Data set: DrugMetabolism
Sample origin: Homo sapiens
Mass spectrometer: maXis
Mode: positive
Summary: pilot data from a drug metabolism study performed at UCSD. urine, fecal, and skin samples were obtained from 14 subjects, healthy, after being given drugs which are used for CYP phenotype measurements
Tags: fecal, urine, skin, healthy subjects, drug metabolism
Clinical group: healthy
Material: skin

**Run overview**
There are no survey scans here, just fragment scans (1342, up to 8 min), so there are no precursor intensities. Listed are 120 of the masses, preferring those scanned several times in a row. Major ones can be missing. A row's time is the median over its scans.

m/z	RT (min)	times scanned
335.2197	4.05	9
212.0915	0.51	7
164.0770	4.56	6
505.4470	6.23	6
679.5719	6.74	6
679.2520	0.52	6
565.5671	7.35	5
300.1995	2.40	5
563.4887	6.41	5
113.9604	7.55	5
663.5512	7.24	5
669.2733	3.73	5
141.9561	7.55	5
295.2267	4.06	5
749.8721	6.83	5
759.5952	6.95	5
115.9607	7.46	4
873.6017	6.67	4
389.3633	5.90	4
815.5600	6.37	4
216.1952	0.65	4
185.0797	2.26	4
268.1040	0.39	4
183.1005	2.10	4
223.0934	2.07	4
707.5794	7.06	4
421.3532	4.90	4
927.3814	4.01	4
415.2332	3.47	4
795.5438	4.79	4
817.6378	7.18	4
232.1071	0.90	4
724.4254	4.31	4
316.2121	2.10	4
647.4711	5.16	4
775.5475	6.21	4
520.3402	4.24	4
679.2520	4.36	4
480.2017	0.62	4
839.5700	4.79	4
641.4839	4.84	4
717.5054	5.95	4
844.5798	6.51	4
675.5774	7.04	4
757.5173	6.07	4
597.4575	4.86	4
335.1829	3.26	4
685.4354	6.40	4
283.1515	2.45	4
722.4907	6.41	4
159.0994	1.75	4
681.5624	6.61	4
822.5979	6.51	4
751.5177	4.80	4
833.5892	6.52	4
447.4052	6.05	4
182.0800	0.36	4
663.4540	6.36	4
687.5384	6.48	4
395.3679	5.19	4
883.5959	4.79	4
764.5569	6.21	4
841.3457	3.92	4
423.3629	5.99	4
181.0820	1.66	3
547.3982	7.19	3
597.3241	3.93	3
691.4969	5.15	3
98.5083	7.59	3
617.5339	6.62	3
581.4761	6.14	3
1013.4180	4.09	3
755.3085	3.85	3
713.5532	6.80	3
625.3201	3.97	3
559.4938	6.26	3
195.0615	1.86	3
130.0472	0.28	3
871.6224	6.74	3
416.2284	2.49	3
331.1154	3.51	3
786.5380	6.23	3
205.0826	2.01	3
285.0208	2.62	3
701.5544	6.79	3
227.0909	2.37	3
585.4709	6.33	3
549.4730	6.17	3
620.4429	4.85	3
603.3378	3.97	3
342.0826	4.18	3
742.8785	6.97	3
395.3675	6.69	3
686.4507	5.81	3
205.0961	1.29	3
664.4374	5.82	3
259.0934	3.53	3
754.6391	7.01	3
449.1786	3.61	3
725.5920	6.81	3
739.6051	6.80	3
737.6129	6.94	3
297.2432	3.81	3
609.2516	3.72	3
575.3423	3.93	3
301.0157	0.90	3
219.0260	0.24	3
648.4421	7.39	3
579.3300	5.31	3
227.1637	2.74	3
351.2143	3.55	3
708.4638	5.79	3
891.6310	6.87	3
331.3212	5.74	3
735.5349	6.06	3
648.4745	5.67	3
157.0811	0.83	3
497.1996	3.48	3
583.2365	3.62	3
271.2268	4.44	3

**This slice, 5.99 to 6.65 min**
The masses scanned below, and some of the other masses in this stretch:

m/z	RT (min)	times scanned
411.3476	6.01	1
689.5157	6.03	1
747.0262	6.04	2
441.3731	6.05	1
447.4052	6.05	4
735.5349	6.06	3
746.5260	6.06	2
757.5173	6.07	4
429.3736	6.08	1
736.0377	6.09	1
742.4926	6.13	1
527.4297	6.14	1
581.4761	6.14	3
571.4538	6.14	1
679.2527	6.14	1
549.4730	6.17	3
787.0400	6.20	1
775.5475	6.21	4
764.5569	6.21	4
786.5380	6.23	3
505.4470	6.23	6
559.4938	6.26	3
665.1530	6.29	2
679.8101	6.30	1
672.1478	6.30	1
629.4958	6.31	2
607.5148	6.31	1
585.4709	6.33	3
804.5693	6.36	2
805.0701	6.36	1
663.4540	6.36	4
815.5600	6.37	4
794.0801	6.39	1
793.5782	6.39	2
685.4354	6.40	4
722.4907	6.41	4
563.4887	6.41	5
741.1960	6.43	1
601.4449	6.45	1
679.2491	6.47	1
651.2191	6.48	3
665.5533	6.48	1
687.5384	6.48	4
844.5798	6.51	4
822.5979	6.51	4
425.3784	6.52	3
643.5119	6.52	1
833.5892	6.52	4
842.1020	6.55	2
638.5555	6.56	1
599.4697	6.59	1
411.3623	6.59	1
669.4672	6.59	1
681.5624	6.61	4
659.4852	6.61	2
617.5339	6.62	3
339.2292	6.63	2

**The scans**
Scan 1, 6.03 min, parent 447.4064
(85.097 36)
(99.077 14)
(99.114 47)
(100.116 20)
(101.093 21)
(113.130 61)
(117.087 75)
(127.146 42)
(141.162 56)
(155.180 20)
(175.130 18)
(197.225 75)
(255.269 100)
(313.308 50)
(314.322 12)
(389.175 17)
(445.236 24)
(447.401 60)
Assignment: Likely formula C26H54O5 ([M+H]+, ion C26H55O5+).
Peak formulas, by exact mass: 127.146 = C9H19+ | 141.162 = C10H21+ | 155.180 = C11H23+ | 175.130 = C9H19O3+ | 197.225 = C14H29+ | 255.269 = C17H35O+ | 313.308 = C20H41O2+ | 447.401 = precursor
Structure candidates for C26H54O5 [M+H]+, most likely first: CCCCCCCCCCCCCCOCC(C)OCC(C)OCC(C)OCC(C)O (in silico), p=0.15 | CCCCCCCCCCC(CCC)OC(C)COC(C)COC(C)COC(C)CO, p=0.06 | something else, p=0.79

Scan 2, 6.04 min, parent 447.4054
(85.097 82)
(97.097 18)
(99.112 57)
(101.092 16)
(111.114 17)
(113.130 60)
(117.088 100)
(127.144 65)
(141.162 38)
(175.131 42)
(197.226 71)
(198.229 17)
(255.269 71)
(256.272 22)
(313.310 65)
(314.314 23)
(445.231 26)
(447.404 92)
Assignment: Likely formula C26H54O5 ([M+H]+, ion C26H55O5+). Some main peaks are unassigned, so the spectrum may be mixed.

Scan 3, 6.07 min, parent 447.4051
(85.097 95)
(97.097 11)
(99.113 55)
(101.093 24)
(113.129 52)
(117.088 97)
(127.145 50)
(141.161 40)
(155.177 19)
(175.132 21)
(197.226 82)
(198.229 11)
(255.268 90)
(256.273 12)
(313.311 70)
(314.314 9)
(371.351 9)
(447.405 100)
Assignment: Likely formula C26H54O5 ([M+H]+, ion C26H55O5+). Some main peaks are unassigned, so the spectrum may be mixed.

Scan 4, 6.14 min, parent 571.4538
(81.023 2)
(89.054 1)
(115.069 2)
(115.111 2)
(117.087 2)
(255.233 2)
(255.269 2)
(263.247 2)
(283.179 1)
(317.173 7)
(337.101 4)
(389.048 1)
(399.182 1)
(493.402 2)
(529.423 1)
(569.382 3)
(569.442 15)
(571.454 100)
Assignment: Precursor loses C6H6 to 493.402.

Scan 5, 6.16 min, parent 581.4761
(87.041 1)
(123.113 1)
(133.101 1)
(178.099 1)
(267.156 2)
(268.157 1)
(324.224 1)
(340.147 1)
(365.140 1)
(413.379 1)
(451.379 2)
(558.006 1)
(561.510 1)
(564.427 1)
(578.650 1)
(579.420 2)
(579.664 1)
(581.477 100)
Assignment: Fragments with one fitting formula: 133.101 C10H13+.

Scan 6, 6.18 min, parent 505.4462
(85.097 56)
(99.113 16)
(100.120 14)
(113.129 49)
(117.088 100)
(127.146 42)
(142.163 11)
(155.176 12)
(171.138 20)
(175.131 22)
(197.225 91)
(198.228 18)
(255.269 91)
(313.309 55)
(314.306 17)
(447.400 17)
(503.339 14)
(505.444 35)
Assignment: Best ion formula, uncertain: C29H61O6+.
Peak formulas, by exact mass: 127.146 = C9H19+ | 171.138 = C10H19O2+ | 175.131 = C9H19O3+ | 197.225 = C14H29+ | 255.269 = C17H35O+ | 313.309 = C20H41O2+ | 447.400 = C26H55O5+ | 505.444 = precursor
Structure candidates for C29H60O6 [M+H]+, most likely first: CCCCCCCCCCCCCCOCC(C)OCC(C)OCC(C)OCC(C)OCC(C)O (in silico), p=0.14 | something else, p=0.86

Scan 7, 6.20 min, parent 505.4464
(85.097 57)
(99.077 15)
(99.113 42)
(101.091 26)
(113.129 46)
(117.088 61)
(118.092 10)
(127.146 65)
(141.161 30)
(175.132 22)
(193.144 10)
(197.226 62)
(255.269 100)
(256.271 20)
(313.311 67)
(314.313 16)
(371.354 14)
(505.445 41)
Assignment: Best ion formula, uncertain: C29H61O6+.
Peak formulas, by exact mass: 127.146 = C9H19+ | 175.132 = C9H19O3+ | 193.144 = C9H21O4+ | 197.226 = C14H29+ | 255.269 = C17H35O+ | 313.311 = C20H41O2+ | 371.354 = C23H47O3+ | 505.445 = precursor
Structure candidates for C29H60O6 [M+H]+, most likely first: CCCCCCCCCCCCCCOCC(C)OCC(C)OCC(C)OCC(C)OCC(C)O (in silico), p=0.14 | something else, p=0.86

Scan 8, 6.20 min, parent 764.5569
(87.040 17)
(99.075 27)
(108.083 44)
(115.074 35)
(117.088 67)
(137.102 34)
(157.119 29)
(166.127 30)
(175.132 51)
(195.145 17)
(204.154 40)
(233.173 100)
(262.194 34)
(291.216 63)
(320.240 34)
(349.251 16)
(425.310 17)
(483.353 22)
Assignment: A weak lead: HexCer 36:2;O3, C42H79NO9, [M+Na]+. This ion alone may not settle the call.
Peak formulas, by exact mass: 115.074 = C6H11O2+ | 175.132 = C9H19O3+ | 233.173 = C12H25O4+ | 291.216 = C15H31O5+ | 320.240 = C16H34NO5+ | 425.310 = C21H45O8+

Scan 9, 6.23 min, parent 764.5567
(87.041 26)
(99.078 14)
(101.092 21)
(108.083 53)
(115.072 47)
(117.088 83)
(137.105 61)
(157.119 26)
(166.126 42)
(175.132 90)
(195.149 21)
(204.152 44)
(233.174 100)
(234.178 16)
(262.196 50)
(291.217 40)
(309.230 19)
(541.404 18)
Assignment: Best ion formula, uncertain: C42H79NNaO9+. This ion alone may not settle the call. Some main peaks are unassigned, so the spectrum may be mixed.

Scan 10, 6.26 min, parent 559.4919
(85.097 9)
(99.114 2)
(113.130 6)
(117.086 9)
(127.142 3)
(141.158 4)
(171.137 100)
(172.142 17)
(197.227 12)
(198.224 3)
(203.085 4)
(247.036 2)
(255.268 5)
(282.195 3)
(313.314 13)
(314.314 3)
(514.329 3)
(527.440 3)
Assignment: Candidate ion formulas, none certain: C33H67O6+, score 0.48. Fragments with one fitting formula: 113.130 C8H17+.

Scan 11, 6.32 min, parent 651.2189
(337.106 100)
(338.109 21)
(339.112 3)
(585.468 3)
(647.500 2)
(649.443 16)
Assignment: Composition C36H36NaO10+; not identified further. This scan alone may not settle the call.

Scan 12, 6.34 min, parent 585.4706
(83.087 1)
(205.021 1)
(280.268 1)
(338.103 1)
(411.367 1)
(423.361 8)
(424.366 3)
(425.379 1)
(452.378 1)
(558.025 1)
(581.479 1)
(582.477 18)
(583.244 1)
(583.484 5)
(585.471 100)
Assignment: Composition C32H66NaO7+; not identified further. This ion alone may not settle the call.

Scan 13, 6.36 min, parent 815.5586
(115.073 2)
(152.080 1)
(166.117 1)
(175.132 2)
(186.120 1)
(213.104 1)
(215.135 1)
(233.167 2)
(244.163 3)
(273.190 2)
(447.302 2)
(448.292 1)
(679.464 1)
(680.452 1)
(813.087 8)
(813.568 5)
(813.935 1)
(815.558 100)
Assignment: Best ion formula, uncertain: C46H81NaO8P+. This ion alone may not settle the call.

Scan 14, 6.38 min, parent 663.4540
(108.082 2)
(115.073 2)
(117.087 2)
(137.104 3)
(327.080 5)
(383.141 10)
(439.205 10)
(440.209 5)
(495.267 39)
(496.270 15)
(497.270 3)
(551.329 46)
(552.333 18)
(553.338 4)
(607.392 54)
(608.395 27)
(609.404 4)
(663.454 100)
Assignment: [M+H]+ of Tris(2,4-di-tert-butylphenyl)phosphate (C42H63O4P); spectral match. CC(C)(C)c1ccc(OP(=O)(Oc2ccc(C(C)(C)C)cc2C(C)(C)C)Oc2ccc(C(C)(C)C)cc2C(C)(C)C)c(C(C)(C)C)c1.
Peak formulas, by exact mass: 383.141 = C22H24O4P+ | 439.205 = C26H32O4P+ | 495.267 = C30H40O4P+ | 551.329 = C34H48O4P+ | 607.392 = C38H56O4P+ | 609.404 = C38H58O4P+ | 663.454 = precursor

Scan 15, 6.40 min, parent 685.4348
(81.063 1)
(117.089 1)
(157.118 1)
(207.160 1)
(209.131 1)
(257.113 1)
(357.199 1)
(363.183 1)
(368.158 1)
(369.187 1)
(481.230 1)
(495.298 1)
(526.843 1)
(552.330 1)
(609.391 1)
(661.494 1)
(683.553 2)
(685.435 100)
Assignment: Appears at about the same time as scan 14, and together they fit one molecule, C42H63O4P, as [M+H]+ there and [M+Na]+ here. So this ion is probably C42H63NaO4P+.

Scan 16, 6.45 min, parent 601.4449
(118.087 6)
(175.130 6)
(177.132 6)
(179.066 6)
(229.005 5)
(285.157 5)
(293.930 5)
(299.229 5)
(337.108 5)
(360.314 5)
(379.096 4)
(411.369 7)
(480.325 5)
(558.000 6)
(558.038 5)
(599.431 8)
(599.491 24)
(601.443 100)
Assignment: Best ion formula, uncertain: C32H66KO7+. This ion alone may not settle the call.

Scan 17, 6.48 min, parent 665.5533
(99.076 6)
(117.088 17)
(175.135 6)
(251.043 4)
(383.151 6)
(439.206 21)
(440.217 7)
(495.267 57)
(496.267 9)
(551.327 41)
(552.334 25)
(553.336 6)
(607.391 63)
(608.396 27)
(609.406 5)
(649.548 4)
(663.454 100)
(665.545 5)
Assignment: Best ion formula, uncertain: C37H77O9+. Some main peaks are unassigned, so the spectrum may be mixed.

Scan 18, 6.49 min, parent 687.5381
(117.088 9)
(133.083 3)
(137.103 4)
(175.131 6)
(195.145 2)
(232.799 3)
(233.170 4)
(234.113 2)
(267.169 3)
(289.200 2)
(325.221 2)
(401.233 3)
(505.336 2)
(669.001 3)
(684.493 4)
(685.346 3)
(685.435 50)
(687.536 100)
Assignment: Best ion formula, uncertain: C37H76NaO9+. This ion alone may not settle the call.

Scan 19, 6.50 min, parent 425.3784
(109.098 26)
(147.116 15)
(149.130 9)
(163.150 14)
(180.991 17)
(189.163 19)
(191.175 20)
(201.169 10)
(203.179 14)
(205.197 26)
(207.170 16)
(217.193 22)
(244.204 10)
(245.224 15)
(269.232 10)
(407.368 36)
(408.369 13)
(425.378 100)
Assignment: Composition C30H49O+; not identified further.

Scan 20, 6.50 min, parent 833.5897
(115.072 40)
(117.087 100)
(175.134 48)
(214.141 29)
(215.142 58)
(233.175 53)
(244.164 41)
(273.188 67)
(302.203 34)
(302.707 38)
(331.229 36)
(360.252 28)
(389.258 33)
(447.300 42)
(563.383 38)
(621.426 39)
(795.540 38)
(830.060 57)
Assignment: Best ion formula, uncertain: C48H83NO8P+. What was isolated is the M+1 isotope of that ion.

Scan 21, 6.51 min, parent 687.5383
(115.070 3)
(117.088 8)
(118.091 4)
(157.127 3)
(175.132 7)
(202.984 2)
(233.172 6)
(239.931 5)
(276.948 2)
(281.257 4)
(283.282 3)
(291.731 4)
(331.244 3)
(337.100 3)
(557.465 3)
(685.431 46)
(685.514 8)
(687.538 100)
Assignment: Best ion formula, uncertain: C37H76NaO9+. This ion alone may not settle the call.

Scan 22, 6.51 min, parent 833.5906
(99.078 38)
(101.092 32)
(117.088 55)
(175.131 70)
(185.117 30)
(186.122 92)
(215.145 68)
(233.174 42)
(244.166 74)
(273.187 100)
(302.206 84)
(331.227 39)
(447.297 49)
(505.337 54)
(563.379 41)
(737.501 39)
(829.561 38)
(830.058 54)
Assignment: A weak lead: PC 40:7, C48H82NO8P, [M+H]+. What was isolated is the M+1 isotope of that ion.

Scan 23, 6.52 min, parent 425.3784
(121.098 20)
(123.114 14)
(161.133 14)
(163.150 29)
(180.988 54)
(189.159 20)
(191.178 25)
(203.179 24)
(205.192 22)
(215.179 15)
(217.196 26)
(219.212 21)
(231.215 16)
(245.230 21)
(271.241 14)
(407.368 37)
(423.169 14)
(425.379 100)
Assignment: Composition C30H49O+; not identified further.

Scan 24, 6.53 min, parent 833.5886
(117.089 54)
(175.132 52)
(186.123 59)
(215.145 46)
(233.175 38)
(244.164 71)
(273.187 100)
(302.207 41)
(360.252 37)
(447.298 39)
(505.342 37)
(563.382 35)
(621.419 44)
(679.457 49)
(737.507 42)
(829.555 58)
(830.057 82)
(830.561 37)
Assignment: Best ion formula, uncertain: C48H83NO8P+. What was isolated is the M+1 isotope of that ion.

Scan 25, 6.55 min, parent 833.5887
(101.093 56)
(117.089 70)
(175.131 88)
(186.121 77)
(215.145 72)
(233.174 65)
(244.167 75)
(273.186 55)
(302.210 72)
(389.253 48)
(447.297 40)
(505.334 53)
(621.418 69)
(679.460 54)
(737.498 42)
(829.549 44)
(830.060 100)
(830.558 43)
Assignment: Best ion formula, uncertain: C48H83NO8P+. What was isolated is the M+1 isotope of that ion.

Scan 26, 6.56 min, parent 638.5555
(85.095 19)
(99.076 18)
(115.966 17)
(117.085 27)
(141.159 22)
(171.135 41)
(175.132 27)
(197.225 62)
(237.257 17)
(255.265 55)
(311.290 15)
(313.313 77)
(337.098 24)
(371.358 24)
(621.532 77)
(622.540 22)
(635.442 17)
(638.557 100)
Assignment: Best ion formula, uncertain: C35H76NO8+. This ion alone may not settle the call.

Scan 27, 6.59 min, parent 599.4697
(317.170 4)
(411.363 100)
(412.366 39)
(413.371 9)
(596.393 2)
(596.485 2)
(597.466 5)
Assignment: Likely formula C38H62O5 ([M+H]+, ion C38H63O5+).
Peak formulas, by exact mass: 411.363 = C29H47O+
Structure candidates for C38H62O5 [M+H]+, most likely first: CCC(CCC(C)C1CCC2C3C(=O)C=C4CC(OC(=O)CCCCCCCC(=O)O)CCC4(C)C3CCC12C)C(C)C (in silico), p=0.15 | something else, p=0.85

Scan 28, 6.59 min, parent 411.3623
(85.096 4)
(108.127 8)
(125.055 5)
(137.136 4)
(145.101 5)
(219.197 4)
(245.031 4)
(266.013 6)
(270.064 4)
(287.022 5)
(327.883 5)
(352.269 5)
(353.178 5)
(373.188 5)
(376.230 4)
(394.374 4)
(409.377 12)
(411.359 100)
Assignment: Best ion formula, uncertain: C29H47O+. This scan alone may not settle the call.

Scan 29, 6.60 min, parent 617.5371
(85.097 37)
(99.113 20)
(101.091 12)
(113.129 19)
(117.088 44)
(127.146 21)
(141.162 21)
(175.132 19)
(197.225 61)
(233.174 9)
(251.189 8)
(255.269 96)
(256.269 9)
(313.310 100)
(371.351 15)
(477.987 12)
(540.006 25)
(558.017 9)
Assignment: Fragments with one fitting formula: 141.162 C10H21+, 127.146 C9H19+.

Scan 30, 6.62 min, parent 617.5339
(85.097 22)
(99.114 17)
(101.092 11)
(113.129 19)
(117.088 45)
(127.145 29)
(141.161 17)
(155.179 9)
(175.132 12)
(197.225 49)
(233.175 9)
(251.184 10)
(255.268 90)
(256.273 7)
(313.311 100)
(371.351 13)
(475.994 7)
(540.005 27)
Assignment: Candidate ion formulas, none certain: C36H73O7+, score 0.21. Fragments with one fitting formula: 155.179 C11H23+.

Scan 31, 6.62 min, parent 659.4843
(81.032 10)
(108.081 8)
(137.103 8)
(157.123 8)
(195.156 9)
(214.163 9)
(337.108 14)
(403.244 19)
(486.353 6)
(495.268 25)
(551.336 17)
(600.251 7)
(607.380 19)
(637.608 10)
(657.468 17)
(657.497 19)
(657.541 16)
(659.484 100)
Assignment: Fragments with one fitting formula: 157.123 C9H17O2+, 108.081 C7H10N+.

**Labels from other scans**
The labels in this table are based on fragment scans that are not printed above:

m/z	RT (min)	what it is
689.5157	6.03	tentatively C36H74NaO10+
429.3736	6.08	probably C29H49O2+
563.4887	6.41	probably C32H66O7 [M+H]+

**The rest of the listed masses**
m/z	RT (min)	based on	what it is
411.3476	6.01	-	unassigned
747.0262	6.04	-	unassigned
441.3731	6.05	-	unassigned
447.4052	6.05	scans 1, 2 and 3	probably C26H54O5 [M+H]+
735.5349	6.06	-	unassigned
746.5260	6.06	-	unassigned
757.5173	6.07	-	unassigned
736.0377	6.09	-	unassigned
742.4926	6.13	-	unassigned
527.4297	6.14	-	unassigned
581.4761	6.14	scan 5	unassigned
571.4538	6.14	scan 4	unassigned
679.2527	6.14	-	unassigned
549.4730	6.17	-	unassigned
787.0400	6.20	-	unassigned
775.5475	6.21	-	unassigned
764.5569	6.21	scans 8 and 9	tentatively HexCer 36:2;O3, C42H79NO9 [M+Na]+
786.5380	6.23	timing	probably [M+2Na-H]+ of the molecule that gives 764.5569 (tentatively HexCer 36:2;O3)
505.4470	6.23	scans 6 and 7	tentatively C29H61O6+
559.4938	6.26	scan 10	unassigned
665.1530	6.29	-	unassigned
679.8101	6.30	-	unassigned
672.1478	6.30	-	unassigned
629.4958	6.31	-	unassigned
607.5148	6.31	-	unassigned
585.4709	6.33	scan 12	probably C32H66NaO7+
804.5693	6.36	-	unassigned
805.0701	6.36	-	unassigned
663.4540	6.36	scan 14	putatively Tris(2,4-di-tert-butylphenyl)phosphate, C42H63O4P [M+H]+, usually a lab contaminant
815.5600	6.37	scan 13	tentatively C46H81NaO8P+
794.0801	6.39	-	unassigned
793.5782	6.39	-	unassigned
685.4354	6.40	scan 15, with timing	probably [M+Na]+ of the molecule that gives 663.4540 (putatively Tris(2,4-di-tert-butylphenyl)phosphate), usually a lab contaminant
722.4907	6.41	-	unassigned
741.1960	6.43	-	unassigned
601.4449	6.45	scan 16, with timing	probably [M+K]+ of the molecule that gives 563.4887 (C32H66O7)
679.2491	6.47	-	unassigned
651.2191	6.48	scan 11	probably C36H36NaO10+
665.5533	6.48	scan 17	tentatively C37H77O9+ (the spectrum may be mixed)
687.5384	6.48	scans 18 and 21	tentatively C37H76NaO9+
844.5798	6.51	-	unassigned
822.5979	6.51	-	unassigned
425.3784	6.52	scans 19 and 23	probably C30H49O+
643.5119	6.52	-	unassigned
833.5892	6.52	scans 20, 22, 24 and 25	perhaps an isotope peak of C48H83NO8P+
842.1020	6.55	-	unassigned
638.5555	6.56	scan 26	tentatively C35H76NO8+
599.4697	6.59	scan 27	probably C38H62O5 [M+H]+
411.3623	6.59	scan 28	tentatively C29H47O+
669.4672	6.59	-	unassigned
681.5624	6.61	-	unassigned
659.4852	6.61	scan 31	unassigned
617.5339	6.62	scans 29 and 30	unassigned
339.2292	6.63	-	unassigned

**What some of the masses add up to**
- At 6.21 min, 2 masses probably come from one molecule, tentatively HexCer 36:2;O3 (C42H79NO9): 764.5569 [M+Na]+ and 786.5380 [M+2Na-H]+.
- At 6.36 min, 2 masses probably come from one molecule, putatively Tris(2,4-di-tert-butylphenyl)phosphate (C42H63O4P), usually a lab contaminant: 663.4540 [M+H]+ and 685.4354 [M+Na]+.
- At 6.41 min, 2 masses probably come from one molecule, C32H66O7: 563.4887 [M+H]+ and 601.4449 [M+K]+.